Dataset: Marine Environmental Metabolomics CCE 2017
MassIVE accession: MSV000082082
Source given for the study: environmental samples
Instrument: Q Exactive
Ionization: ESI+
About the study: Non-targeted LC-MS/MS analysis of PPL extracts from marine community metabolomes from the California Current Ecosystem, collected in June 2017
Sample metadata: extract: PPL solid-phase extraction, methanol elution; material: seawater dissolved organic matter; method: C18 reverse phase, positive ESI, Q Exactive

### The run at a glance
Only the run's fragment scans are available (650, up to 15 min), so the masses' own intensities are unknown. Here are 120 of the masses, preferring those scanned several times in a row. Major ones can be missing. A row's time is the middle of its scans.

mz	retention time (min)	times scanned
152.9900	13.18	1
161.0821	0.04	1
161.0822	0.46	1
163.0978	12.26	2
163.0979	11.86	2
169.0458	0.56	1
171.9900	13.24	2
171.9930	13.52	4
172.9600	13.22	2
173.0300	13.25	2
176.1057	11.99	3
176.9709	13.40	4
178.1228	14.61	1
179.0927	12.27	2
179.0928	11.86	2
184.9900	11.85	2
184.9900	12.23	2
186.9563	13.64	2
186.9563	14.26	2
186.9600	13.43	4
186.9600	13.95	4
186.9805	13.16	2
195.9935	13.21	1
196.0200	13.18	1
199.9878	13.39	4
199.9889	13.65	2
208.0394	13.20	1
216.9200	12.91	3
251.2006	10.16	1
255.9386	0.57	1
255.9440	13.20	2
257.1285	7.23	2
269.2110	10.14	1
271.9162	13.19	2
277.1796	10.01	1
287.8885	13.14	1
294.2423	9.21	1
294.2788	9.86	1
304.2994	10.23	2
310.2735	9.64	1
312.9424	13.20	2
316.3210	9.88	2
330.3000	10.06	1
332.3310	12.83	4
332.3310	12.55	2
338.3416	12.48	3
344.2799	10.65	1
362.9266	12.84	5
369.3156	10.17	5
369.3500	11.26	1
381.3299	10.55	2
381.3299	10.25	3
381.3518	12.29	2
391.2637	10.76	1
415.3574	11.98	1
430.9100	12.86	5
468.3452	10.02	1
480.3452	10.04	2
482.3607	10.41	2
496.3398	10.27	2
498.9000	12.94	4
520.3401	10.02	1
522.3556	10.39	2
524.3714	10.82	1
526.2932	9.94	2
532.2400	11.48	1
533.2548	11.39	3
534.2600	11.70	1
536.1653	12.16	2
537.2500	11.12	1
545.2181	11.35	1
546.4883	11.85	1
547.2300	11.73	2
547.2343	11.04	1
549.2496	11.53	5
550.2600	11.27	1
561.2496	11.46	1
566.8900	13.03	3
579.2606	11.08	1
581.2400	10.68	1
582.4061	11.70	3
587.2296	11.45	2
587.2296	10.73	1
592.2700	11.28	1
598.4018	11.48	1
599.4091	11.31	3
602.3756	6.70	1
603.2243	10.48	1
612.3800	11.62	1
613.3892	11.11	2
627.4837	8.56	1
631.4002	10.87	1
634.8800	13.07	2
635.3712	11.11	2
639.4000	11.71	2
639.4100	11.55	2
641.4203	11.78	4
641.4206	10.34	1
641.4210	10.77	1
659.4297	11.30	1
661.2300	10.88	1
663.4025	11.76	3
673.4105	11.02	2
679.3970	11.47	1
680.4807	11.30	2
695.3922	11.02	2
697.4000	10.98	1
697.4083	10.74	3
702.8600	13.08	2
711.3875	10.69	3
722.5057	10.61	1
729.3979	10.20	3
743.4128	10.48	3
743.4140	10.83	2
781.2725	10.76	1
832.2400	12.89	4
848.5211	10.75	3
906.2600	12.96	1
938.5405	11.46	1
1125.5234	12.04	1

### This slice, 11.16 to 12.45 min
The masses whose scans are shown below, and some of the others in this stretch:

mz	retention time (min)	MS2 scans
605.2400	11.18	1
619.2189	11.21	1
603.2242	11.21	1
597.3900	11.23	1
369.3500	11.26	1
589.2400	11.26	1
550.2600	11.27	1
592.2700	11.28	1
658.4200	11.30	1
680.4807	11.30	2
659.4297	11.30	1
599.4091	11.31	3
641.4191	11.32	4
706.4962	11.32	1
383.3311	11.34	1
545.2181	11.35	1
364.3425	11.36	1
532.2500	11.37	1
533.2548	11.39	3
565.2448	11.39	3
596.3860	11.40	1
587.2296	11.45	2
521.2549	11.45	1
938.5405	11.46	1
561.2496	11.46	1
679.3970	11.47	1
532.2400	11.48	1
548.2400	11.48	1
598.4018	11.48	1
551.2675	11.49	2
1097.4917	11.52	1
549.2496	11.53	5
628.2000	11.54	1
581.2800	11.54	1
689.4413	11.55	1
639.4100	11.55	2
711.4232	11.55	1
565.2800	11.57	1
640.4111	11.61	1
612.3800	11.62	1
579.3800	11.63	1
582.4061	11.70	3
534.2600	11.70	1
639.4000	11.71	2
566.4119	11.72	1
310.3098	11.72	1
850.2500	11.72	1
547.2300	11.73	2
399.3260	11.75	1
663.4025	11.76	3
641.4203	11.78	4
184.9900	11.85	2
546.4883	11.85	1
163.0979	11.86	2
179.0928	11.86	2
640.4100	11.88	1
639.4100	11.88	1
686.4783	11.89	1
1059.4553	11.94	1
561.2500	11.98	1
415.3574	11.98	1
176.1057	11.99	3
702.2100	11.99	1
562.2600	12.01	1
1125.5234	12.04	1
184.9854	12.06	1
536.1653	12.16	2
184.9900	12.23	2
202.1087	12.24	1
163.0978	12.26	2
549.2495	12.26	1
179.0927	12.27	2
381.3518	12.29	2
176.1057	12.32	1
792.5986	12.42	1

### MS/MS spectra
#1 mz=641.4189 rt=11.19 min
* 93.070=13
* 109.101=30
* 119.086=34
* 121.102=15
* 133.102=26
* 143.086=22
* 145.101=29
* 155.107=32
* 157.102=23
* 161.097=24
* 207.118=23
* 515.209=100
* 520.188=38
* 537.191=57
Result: Best ion formula, uncertain: C42H57O5+. This scan alone may not settle the call.
Ranked candidates for C42H58O6 [M+H-H2O]+:
Fucoxanthin, CC(=O)OC1CC(C)(C)C(=C=CC(C)=CC=CC(C)=CC=CC=C(C)C=CC=C(C)C(=O)CC23OC2(C)CC(O)CC3(C)C)C(C)(O)C1 (0.18)
something else (0.82)
Annotated peaks:
m/z 207.118 C16H15+
m/z 161.097 C11H13O+
m/z 157.102 C12H13+
m/z 155.107 C9H15O2+
m/z 145.101 C11H13+
m/z 143.086 C11H11+
m/z 133.102 C10H13+
m/z 121.102 C9H13+
m/z 119.086 C9H11+
m/z 109.101 C8H13+
m/z 93.070 C7H9+

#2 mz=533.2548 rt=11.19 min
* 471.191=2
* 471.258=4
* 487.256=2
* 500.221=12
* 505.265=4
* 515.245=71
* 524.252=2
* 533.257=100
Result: C33H33N4O3+; most likely C33H32N4O3 as [M+H]+. No structure assigned. Class: Tetrapyrroles and derivatives.
Annotated peaks:
m/z 533.257 C33H33N4O3+ (precursor)
m/z 515.245 C33H31N4O2+ (loss of H2O)
m/z 500.221 C32H28N4O2+•

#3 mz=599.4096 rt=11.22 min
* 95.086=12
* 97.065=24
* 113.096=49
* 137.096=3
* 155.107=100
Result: Best ion formula, uncertain: C40H55O4+.
Annotated peaks:
m/z 155.107 C9H15O2+
m/z 113.096 C7H13O+
m/z 97.065 C6H9O+
m/z 95.086 C7H11+

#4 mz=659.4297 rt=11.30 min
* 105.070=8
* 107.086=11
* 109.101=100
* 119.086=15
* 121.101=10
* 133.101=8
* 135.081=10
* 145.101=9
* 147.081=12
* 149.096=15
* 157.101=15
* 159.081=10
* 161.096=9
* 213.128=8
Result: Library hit: Fucoxanthin; C42H58O6; [M+H]+; C(C=CC(C)=CC=CC=C(C)C=CC=C(C)C=C=C1C(C)(C)CC(OC(C)=O)CC1(C)O)=C(C)C(=O)CC12OC1(C)CC(O)CC2(C)C. Belongs to Prenol lipids.
Annotated peaks:
m/z 213.128 C15H17O+
m/z 161.096 C11H13O+
m/z 159.081 C11H11O+
m/z 157.101 C12H13+
m/z 149.096 C10H13O+
m/z 147.081 C10H11O+
m/z 145.101 C11H13+
m/z 135.081 C9H11O+
m/z 133.101 C10H13+
m/z 121.101 C9H13+
m/z 119.086 C9H11+
m/z 109.101 C8H13+
m/z 107.086 C8H11+
m/z 105.070 C8H9+

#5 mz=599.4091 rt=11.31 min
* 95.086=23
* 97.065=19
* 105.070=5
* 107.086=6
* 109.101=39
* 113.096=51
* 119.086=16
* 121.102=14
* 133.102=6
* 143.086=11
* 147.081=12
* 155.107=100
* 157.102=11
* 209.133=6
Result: Best ion formula, uncertain: C40H55O4+.
Annotated peaks:
m/z 209.133 C16H17+
m/z 157.102 C12H13+
m/z 155.107 C9H15O2+
m/z 147.081 C10H11O+
m/z 143.086 C11H11+
m/z 133.102 C10H13+
m/z 121.102 C9H13+
m/z 119.086 C9H11+
m/z 113.096 C7H13O+
m/z 109.101 C8H13+
m/z 107.086 C8H11+
m/z 105.070 C8H9+
m/z 97.065 C6H9O+
m/z 95.086 C7H11+

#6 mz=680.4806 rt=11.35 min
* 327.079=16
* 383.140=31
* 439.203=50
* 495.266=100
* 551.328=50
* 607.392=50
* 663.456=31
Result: Likely Tris(2,4-di-tert-butylphenyl)phosphate, CC(C)(C)c1ccc(OP(=O)(Oc2ccc(C(C)(C)C)cc2C(C)(C)C)Oc2ccc(C(C)(C)C)cc2C(C)(C)C)c(C(C)(C)C)c1 (C42H63O4P, [M+NH4]+). Class: Organic phosphoric acids and derivatives.
Ranked candidates for C42H63O4P [M+NH4]+:
Tris(2,4-di-tert-butylphenyl)phosphate, CC(C)(C)c1ccc(OP(=O)(Oc2ccc(C(C)(C)C)cc2C(C)(C)C)Oc2ccc(C(C)(C)C)cc2C(C)(C)C)c(C(C)(C)C)c1 (0.84)
something else (0.16)
Annotated peaks:
m/z 663.456 C42H64O4P+ (loss of NH3)
m/z 607.392 C38H56O4P+ (loss of C4H11N)
m/z 551.328 C34H48O4P+
m/z 495.266 C30H40O4P+
m/z 439.203 C26H32O4P+
m/z 383.140 C22H24O4P+
m/z 327.079 C18H16O4P+

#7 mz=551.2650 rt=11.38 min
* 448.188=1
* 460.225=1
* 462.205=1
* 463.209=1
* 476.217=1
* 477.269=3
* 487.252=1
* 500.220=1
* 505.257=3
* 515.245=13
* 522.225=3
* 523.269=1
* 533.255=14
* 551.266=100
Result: Best ion formula, uncertain: C33H35N4O4+. This scan alone may not settle the call.
Annotated peaks:
m/z 551.266 C33H35N4O4+ (precursor)
m/z 533.255 C33H33N4O3+ (loss of H2O)
m/z 522.225 C31H30N4O4+•
m/z 515.245 C33H31N4O2+ (loss of 2 H2O)
m/z 500.220 C32H28N4O2+•
m/z 460.225 C27H30N3O4+ (loss of C6H5N)

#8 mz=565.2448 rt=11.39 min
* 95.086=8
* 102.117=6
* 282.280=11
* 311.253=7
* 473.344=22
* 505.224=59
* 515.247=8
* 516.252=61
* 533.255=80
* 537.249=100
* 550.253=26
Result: C33H33N4O5+; most likely C33H32N4O5 as [M+H]+. No structure assigned.

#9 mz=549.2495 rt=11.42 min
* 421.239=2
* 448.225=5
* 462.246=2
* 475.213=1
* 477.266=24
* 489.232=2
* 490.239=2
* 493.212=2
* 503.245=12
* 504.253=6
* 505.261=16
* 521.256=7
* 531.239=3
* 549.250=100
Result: [M+H]+ of C33H32N4O4; a weak lead is C=Cc1c(C)c2cc3nc4c5c6nc(cc7[nH]c(cc1[nH]2)c(C)c7CC)C(C)=C6C(=O)OC5(O)C(=O)CCC4C3C or something close to it. Class: Tetrapyrroles and derivatives.
Ranked candidates for C33H32N4O4 [M+H]+:
C=Cc1c(C)c2cc3nc4c5c6nc(cc7[nH]c(cc1[nH]2)c(C)c7CC)C(C)=C6C(=O)OC5(O)C(=O)CCC4C3C (0.35)
C=CC1=C(C)c2cc3[nH]c(c4c5[nH]c(cc6nc(cc1n2)C(C)=C6CC)c(C)c5C(=O)OC4=O)C(CCC=O)C3C (in silico) (0.04)
something else (0.61)
Annotated peaks:
m/z 549.250 C33H33N4O4+ (precursor)
m/z 531.239 C33H31N4O3+ (loss of H2O)
m/z 521.256 C32H33N4O3+ (loss of CO)
m/z 505.261 C32H33N4O2+ (loss of CO2)
m/z 504.253 C32H32N4O2+•
m/z 503.245 C32H31N4O2+ (loss of CH2O2)
m/z 493.212 C31H29N2O4+ (loss of C2H4N2)
m/z 477.266 C31H33N4O+ (loss of C2O3)
m/z 475.213 C30H27N4O2+ (loss of C3H6O2)

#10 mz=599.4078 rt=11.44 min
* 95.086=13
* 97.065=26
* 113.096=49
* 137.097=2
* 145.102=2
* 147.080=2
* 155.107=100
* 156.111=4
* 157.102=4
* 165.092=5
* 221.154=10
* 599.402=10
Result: Best ion formula, uncertain: C40H55O4+.
Annotated peaks:
m/z 221.154 C14H21O2+
m/z 165.092 C10H13O2+
m/z 157.102 C12H13+
m/z 155.107 C9H15O2+
m/z 113.096 C7H13O+
m/z 97.065 C6H9O+
m/z 95.086 C7H11+

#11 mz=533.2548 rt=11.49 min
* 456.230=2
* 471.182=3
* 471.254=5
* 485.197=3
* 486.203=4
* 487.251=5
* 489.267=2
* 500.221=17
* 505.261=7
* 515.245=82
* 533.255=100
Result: C33H33N4O3+; most likely C33H32N4O3 as [M+H]+. No structure assigned. Class: Tetrapyrroles and derivatives.
Annotated peaks:
m/z 533.255 C33H33N4O3+ (precursor)
m/z 515.245 C33H31N4O2+ (loss of H2O)
m/z 505.261 C32H33N4O2+ (loss of CO)
m/z 500.221 C32H28N4O2+•
m/z 487.251 C32H31N4O+ (loss of CH2O2)
m/z 485.197 C31H25N4O2+
m/z 471.254 C32H31N4+ (loss of CH2O3)

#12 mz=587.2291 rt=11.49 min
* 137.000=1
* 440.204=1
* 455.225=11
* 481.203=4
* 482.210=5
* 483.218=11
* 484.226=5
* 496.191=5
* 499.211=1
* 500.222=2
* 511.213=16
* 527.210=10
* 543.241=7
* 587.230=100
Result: C35H31N4O5+; most likely C35H30N4O5 as [M+H]+. No structure assigned. Class: Tetrapyrroles and derivatives.
Annotated peaks:
m/z 587.230 C35H31N4O5+ (precursor)
m/z 543.241 C34H31N4O3+ (loss of CO2)
m/z 511.213 C33H27N4O2+ (loss of C2H4O3)
m/z 500.222 C34H30NO3+ (loss of CHN3O2)
m/z 496.191 C34H26NO3+ (loss of CH5N3O2)

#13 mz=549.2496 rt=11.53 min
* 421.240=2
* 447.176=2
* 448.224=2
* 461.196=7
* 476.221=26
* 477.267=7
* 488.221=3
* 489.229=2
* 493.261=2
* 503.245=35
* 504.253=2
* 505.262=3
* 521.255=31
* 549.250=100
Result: C33H33N4O4+; most likely C33H32N4O4 as [M+H]+. No structure assigned. Class: Tetrapyrroles and derivatives. This scan alone may not settle the call.
Ranked candidates for C33H32N4O4 [M+H]+:
CCC1=C(C)C2=NC1=CC1=NC3=C4C5=NC(=CC6=NC(=C2)C(CC)=C6C)C(C)C5CCC(=O)C4(O)OC(=O)C3=C1C (in silico) (0.12)
something else (0.88)
Annotated peaks:
m/z 549.250 C33H33N4O4+ (precursor)
m/z 521.255 C32H33N4O3+ (loss of CO)
m/z 505.262 C32H33N4O2+ (loss of CO2)
m/z 503.245 C32H31N4O2+ (loss of CH2O2)
m/z 493.261 C31H33N4O2+ (loss of C2O2)
m/z 489.229 C31H29N4O2+ (loss of C2H4O2)
m/z 477.267 C31H33N4O+ (loss of C2O3)
m/z 461.196 C29H25N4O2+ (loss of C4H8O2)
m/z 421.240 C28H29N4+

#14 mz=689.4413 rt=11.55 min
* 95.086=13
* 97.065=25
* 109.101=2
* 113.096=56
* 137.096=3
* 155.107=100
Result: Ranked ion formulas (unconfirmed): C43H61O7+, score 0.81. If right, neutral C43H60O7, [M+H]+. If C43H61O7+: assigned ions: 155.107 C9H15O2+, 113.096 C7H13O+, 97.065 C6H9O+, 95.086 C7H11+.

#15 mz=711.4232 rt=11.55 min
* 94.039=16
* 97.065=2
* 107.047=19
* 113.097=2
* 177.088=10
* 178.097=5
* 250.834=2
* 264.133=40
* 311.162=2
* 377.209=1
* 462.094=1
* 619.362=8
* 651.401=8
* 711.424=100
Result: Ranked ion formulas (unconfirmed): C43H60NaO7+, score 0.25. Precursor loses C2H4O2 to 651.401. Small ions: 113.097 C7H13O+.

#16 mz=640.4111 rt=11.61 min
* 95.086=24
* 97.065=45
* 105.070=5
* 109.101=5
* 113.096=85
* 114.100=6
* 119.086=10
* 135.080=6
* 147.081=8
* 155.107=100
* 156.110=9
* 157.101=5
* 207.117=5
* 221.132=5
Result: Ranked ion formulas (unconfirmed): C40H54N3O4+, score 0.20. Small ions: 157.101 C12H13+, 155.107 C9H15O2+, 135.080 C9H11O+, 119.086 C9H11+, 113.096 C7H13O+, 109.101 C8H13+, 97.065 C6H9O+, 95.086 C7H11+.

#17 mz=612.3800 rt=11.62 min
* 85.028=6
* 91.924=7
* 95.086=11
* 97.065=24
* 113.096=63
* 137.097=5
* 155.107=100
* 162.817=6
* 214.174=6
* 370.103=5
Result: Ranked ion formulas (unconfirmed): C38H50N3O4+, score 0.25. Small ions: 155.107 C9H15O2+, 113.096 C7H13O+, 97.065 C6H9O+, 95.086 C7H11+.

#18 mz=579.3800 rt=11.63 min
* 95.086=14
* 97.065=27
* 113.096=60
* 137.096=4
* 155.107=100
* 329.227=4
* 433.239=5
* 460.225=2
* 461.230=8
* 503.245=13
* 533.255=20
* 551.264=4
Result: Ranked ion formulas (unconfirmed): C35H51N2O5+, score 0.32. Small ions: 155.107 C9H15O2+, 113.096 C7H13O+, 97.065 C6H9O+, 95.086 C7H11+.

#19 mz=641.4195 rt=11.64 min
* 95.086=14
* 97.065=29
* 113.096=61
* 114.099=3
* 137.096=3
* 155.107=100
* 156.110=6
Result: Tentatively Crassostreaxanthin A acetate, CC(=O)CC1CC(C)C(C)(CC(=O)C(C)=CC=CC(C)=CC=CC=C(C)C=CC=C(C)C#CC2=C(C)CC(OC(C)=O)CC2(C)C)O1 (C42H56O5, [M+H]+).
Ranked candidates for C42H56O5 [M+H]+:
Crassostreaxanthin A acetate, CC(=O)CC1CC(C)C(C)(CC(=O)C(C)=CC=CC(C)=CC=CC=C(C)C=CC=C(C)C#CC2=C(C)CC(OC(C)=O)CC2(C)C)O1 (0.66)
something else (0.34)
Annotated peaks:
m/z 155.107 C9H15O2+
m/z 113.096 C7H13O+
m/z 97.065 C6H9O+
m/z 95.086 C7H11+

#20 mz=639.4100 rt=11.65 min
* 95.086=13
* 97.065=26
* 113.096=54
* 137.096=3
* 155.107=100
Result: Ranked ion formulas (unconfirmed): C35H59O10+, score 0.85. If right, neutral C35H58O10, [M+H]+. If C35H59O10+: assigned ions: 155.107 C9H15O2+, 113.096 C7H13O+, 97.065 C6H9O+, 95.086 C7H11+.

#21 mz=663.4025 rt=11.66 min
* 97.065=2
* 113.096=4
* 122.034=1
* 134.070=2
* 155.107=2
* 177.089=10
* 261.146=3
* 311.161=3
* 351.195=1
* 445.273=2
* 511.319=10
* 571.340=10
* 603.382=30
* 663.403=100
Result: Elutes with scan 19, and together they fit one molecule, C42H56O5, as [M+H]+ there and [M+Na]+ here. The ion is then C42H56NaO5+.
Ranked candidates for C42H56O5 [M+Na]+:
Crassostreaxanthin A acetate, CC(=O)CC1CC(C)C(C)(CC(=O)C(C)=CC=CC(C)=CC=CC=C(C)C=CC=C(C)C#CC2=C(C)CC(OC(C)=O)CC2(C)C)O1 (0.33)
something else (0.67)
Annotated peaks:
m/z 663.403 C42H56NaO5+ (precursor)
m/z 603.382 C40H52NaO3+ (loss of C2H4O2)
m/z 311.161 C18H24NaO3+
m/z 261.146 C14H22NaO3+
m/z 177.089 C9H14NaO2+
m/z 155.107 C9H15O2+
m/z 113.096 C7H13O+
m/z 97.065 C6H9O+

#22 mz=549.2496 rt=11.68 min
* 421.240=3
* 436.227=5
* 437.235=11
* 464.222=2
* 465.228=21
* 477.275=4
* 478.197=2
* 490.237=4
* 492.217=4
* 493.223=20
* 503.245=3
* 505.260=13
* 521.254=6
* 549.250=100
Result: Ranked ion formulas (unconfirmed): C33H33N4O4+, score 0.31. Precursor loses CO to 521.254, CO2 to 505.260, CH2O2 to 503.245.

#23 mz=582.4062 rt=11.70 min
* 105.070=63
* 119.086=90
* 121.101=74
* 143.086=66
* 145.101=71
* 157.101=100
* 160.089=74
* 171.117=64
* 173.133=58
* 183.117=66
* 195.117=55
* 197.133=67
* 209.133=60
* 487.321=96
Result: Small ions: 173.133 C13H17+, 171.117 C13H15+, 157.101 C12H13+, 145.101 C11H13+, 143.086 C11H11+, 121.101 C9H13+, 119.086 C9H11+, 105.070 C8H9+.

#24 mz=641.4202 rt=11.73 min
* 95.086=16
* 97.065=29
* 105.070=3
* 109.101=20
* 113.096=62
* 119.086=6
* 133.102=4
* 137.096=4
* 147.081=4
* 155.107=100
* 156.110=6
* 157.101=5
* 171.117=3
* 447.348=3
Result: Tentatively Crassostreaxanthin A acetate, CC(=O)CC1CC(C)C(C)(CC(=O)C(C)=CC=CC(C)=CC=CC=C(C)C=CC=C(C)C#CC2=C(C)CC(OC(C)=O)CC2(C)C)O1 (C42H56O5, [M+H]+).
Ranked candidates for C42H56O5 [M+H]+:
Crassostreaxanthin A acetate, CC(=O)CC1CC(C)C(C)(CC(=O)C(C)=CC=CC(C)=CC=CC=C(C)C=CC=C(C)C#CC2=C(C)CC(OC(C)=O)CC2(C)C)O1 (0.64)
something else (0.36)
Annotated peaks:
m/z 157.101 C12H13+
m/z 155.107 C9H15O2+
m/z 147.081 C10H11O+
m/z 137.096 C9H13O+
m/z 119.086 C9H11+
m/z 113.096 C7H13O+
m/z 109.101 C8H13+
m/z 97.065 C6H9O+
m/z 95.086 C7H11+

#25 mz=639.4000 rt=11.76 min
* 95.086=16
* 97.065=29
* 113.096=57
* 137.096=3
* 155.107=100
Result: Ranked ion formulas (unconfirmed): C37H55N2O7+, score 0.29. Small ions: 155.107 C9H15O2+, 113.096 C7H13O+, 97.065 C6H9O+, 95.086 C7H11+.

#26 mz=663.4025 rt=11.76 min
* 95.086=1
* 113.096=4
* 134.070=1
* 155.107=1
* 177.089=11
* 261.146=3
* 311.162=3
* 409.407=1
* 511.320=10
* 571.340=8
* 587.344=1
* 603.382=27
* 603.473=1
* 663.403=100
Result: Appears at about the same time as scan 19, and together they fit one molecule, C42H56O5, as [M+H]+ there and [M+Na]+ here. The ion is then C42H56NaO5+.
Ranked candidates for C42H56O5 [M+Na]+:
Crassostreaxanthin A acetate, CC(=O)CC1CC(C)C(C)(CC(=O)C(C)=CC=CC(C)=CC=CC=C(C)C=CC=C(C)C#CC2=C(C)CC(OC(C)=O)CC2(C)C)O1 (0.33)
something else (0.67)
Annotated peaks:
m/z 663.403 C42H56NaO5+ (precursor)
m/z 603.382 C40H52NaO3+ (loss of C2H4O2)
m/z 571.340 C35H48NaO5+ (loss of C7H8)
m/z 311.162 C18H24NaO3+
m/z 261.146 C14H22NaO3+
m/z 177.089 C9H14NaO2+
m/z 155.107 C9H15O2+
m/z 113.096 C7H13O+
m/z 95.086 C7H11+

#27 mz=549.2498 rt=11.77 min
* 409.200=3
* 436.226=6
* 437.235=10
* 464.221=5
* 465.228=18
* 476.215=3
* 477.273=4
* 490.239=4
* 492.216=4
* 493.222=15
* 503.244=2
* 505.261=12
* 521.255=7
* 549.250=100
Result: Ranked ion formulas (unconfirmed): C33H33N4O4+, score 0.54. If right, neutral C33H32N4O4, [M+H]+. If C33H33N4O4+: assigned product ions: 521.255 C32H33N4O3+, 505.261 C32H33N4O2+, 503.244 C32H31N4O2+, 493.222 C30H29N4O3+, 465.228 C29H29N4O2+. Precursor loses CO to 521.255, CO2 to 505.261, CH2O2 to 503.244.

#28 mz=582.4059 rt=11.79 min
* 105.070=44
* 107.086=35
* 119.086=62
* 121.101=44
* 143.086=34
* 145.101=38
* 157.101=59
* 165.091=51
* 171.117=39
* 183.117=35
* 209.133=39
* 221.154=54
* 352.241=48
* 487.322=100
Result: Small ions: 171.117 C13H15+, 157.101 C12H13+, 145.101 C11H13+, 143.086 C11H11+, 121.101 C9H13+, 119.086 C9H11+, 107.086 C8H11+, 105.070 C8H9+.

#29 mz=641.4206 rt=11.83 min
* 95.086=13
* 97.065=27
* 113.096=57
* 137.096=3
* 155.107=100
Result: Tentatively Crassostreaxanthin A acetate, CC(=O)CC1CC(C)C(C)(CC(=O)C(C)=CC=CC(C)=CC=CC=C(C)C=CC=C(C)C#CC2=C(C)CC(OC(C)=O)CC2(C)C)O1 (C42H56O5, [M+H]+).
Ranked candidates for C42H56O5 [M+H]+:
Crassostreaxanthin A acetate, CC(=O)CC1CC(C)C(C)(CC(=O)C(C)=CC=CC(C)=CC=CC=C(C)C=CC=C(C)C#CC2=C(C)CC(OC(C)=O)CC2(C)C)O1 (0.66)
something else (0.34)
Annotated peaks:
m/z 155.107 C9H15O2+
m/z 113.096 C7H13O+
m/z 97.065 C6H9O+
m/z 95.086 C7H11+

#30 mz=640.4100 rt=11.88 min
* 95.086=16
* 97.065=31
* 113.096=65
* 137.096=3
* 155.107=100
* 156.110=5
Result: Small ions: 155.107 C9H15O2+, 113.096 C7H13O+, 97.065 C6H9O+, 95.086 C7H11+.

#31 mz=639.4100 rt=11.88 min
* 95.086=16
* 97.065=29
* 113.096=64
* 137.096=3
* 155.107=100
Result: Ranked ion formulas (unconfirmed): C35H59O10+, score 0.83. If right, neutral C35H58O10, [M+H]+. If C35H59O10+: fragment formulas: 155.107 C9H15O2+, 113.096 C7H13O+, 97.065 C6H9O+, 95.086 C7H11+.

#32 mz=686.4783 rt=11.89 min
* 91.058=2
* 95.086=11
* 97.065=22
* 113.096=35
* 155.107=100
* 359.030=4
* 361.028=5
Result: Ranked ion formulas (unconfirmed): C36H68N3O7S+, score 0.40. Small ions: 155.107 C9H15O2+, 113.096 C7H13O+, 97.065 C6H9O+, 95.086 C7H11+.

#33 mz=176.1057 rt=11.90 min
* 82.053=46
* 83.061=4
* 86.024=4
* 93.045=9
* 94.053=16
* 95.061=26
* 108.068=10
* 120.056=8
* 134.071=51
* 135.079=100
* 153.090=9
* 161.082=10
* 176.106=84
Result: Small ions: 161.082 C8H9N4+, 134.071 C7H8N3+, 120.056 C6H6N3+.

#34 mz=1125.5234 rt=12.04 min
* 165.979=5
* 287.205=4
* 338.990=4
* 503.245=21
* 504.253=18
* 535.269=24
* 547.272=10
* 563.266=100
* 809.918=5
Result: Best ion formula, uncertain: C68H69N8O8+. This ion alone may not settle the call. Much of the strong signal is not assigned to this ion.

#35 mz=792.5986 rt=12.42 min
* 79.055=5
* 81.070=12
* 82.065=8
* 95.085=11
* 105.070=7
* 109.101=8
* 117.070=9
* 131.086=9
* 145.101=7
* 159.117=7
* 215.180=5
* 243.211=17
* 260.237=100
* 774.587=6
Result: A weak lead: HexCer 40:5;O3, C46H81NO9, [M+H]+.
Annotated peaks:
m/z 774.587 C46H80NO8+ (loss of H2O)
m/z 260.237 C18H30N+
m/z 243.211 C18H27+
m/z 215.180 C16H23+
m/z 159.117 C12H15+
m/z 145.101 C11H13+
m/z 131.086 C10H11+
m/z 117.070 C9H9+
m/z 109.101 C8H13+
m/z 105.070 C8H9+
m/z 95.085 C7H11+
m/z 82.065 C5H8N+
m/z 81.070 C6H9+
m/z 79.055 C6H7+

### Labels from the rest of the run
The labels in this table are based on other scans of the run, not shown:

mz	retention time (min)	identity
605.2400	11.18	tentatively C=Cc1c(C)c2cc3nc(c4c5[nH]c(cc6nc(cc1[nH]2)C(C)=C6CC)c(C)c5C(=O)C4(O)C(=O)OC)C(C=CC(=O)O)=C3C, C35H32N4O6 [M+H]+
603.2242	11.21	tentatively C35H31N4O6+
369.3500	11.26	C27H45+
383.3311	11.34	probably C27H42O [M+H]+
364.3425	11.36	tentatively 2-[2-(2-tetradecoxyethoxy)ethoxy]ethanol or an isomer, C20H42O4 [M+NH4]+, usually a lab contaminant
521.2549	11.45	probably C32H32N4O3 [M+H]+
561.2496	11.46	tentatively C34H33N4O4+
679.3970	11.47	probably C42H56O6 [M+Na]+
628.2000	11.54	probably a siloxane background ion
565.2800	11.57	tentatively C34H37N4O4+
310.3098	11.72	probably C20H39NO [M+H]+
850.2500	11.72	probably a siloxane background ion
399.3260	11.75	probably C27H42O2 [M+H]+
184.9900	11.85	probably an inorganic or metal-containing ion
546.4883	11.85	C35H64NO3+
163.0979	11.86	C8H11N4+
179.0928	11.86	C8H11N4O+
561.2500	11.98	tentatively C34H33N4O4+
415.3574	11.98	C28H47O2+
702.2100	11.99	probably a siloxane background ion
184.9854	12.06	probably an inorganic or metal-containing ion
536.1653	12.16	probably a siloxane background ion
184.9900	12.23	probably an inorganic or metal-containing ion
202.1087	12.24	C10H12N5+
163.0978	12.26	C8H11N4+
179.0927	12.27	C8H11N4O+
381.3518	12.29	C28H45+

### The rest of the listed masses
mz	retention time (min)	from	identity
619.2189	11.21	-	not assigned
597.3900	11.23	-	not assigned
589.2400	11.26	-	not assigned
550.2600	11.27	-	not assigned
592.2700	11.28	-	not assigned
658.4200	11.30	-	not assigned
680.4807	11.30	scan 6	likely Tris(2,4-di-tert-butylphenyl)phosphate, C42H63O4P [M+NH4]+, usually a lab contaminant
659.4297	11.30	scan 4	putatively Fucoxanthin, C42H58O6 [M+H]+
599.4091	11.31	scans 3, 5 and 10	tentatively C40H55O4+
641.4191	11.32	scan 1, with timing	probably [M+H-H2O]+ of the molecule that gives 659.4297 (putatively Fucoxanthin)
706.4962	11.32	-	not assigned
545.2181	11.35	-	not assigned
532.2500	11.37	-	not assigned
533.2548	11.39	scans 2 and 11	probably C33H32N4O3 [M+H]+
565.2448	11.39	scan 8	probably C33H32N4O5 [M+H]+
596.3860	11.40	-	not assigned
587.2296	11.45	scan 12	probably C35H30N4O5 [M+H]+
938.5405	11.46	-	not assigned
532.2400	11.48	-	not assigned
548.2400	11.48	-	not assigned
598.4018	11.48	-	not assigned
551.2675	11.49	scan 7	tentatively C33H35N4O4+
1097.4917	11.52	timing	probably [2M+H]+ of the molecule that gives 549.2496 (C33H32N4O4)
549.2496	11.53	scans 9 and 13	tentatively C=Cc1c(C)c2cc3nc4c5c6nc(cc7[nH]c(cc1[nH]2)c(C)c7CC)C(C)=C6C(=O)OC5(O)C(=O)CCC4C3C or an isomer, C33H32N4O4 [M+H]+
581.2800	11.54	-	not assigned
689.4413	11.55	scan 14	not assigned
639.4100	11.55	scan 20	not assigned
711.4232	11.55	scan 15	not assigned
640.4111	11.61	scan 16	not assigned
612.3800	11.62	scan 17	not assigned
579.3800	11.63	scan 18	not assigned
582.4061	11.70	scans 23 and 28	not assigned
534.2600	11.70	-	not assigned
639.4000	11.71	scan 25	not assigned
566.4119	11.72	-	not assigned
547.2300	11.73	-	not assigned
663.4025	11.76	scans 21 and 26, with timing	probably [M+Na]+ of the molecule that gives 641.4203 (tentatively Crassostreaxanthin A acetate)
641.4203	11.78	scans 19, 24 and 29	tentatively Crassostreaxanthin A acetate, C42H56O5 [M+H]+
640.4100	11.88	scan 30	not assigned
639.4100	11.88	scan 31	not assigned
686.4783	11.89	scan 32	not assigned
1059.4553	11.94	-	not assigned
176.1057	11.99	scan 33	not assigned
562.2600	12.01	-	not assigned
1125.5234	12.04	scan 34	tentatively C68H69N8O8+ (the spectrum may be mixed)
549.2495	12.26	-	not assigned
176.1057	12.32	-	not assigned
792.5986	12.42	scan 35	tentatively HexCer 40:5;O3, C46H81NO9 [M+H]+

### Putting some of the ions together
- At 11.30 min, 2 masses probably come from one molecule, putatively Fucoxanthin (C42H58O6): 659.4297 [M+H]+ and 641.4191 [M+H-H2O]+.
- At 11.53 min, 2 masses probably come from one molecule, tentatively C=Cc1c(C)c2cc3nc4c5c6nc(cc7[nH]c(cc1[nH]2)c(C)c7CC)C(C)=C6C(=O)OC5(O)C(=O)CCC4C3C or an isomer (C33H32N4O4): 549.2496 [M+H]+ and 1097.4917 [2M+H]+.
- At 11.78 min, 2 masses probably come from one molecule, tentatively Crassostreaxanthin A acetate (C42H56O5): 641.4203 [M+H]+ and 663.4025 [M+Na]+.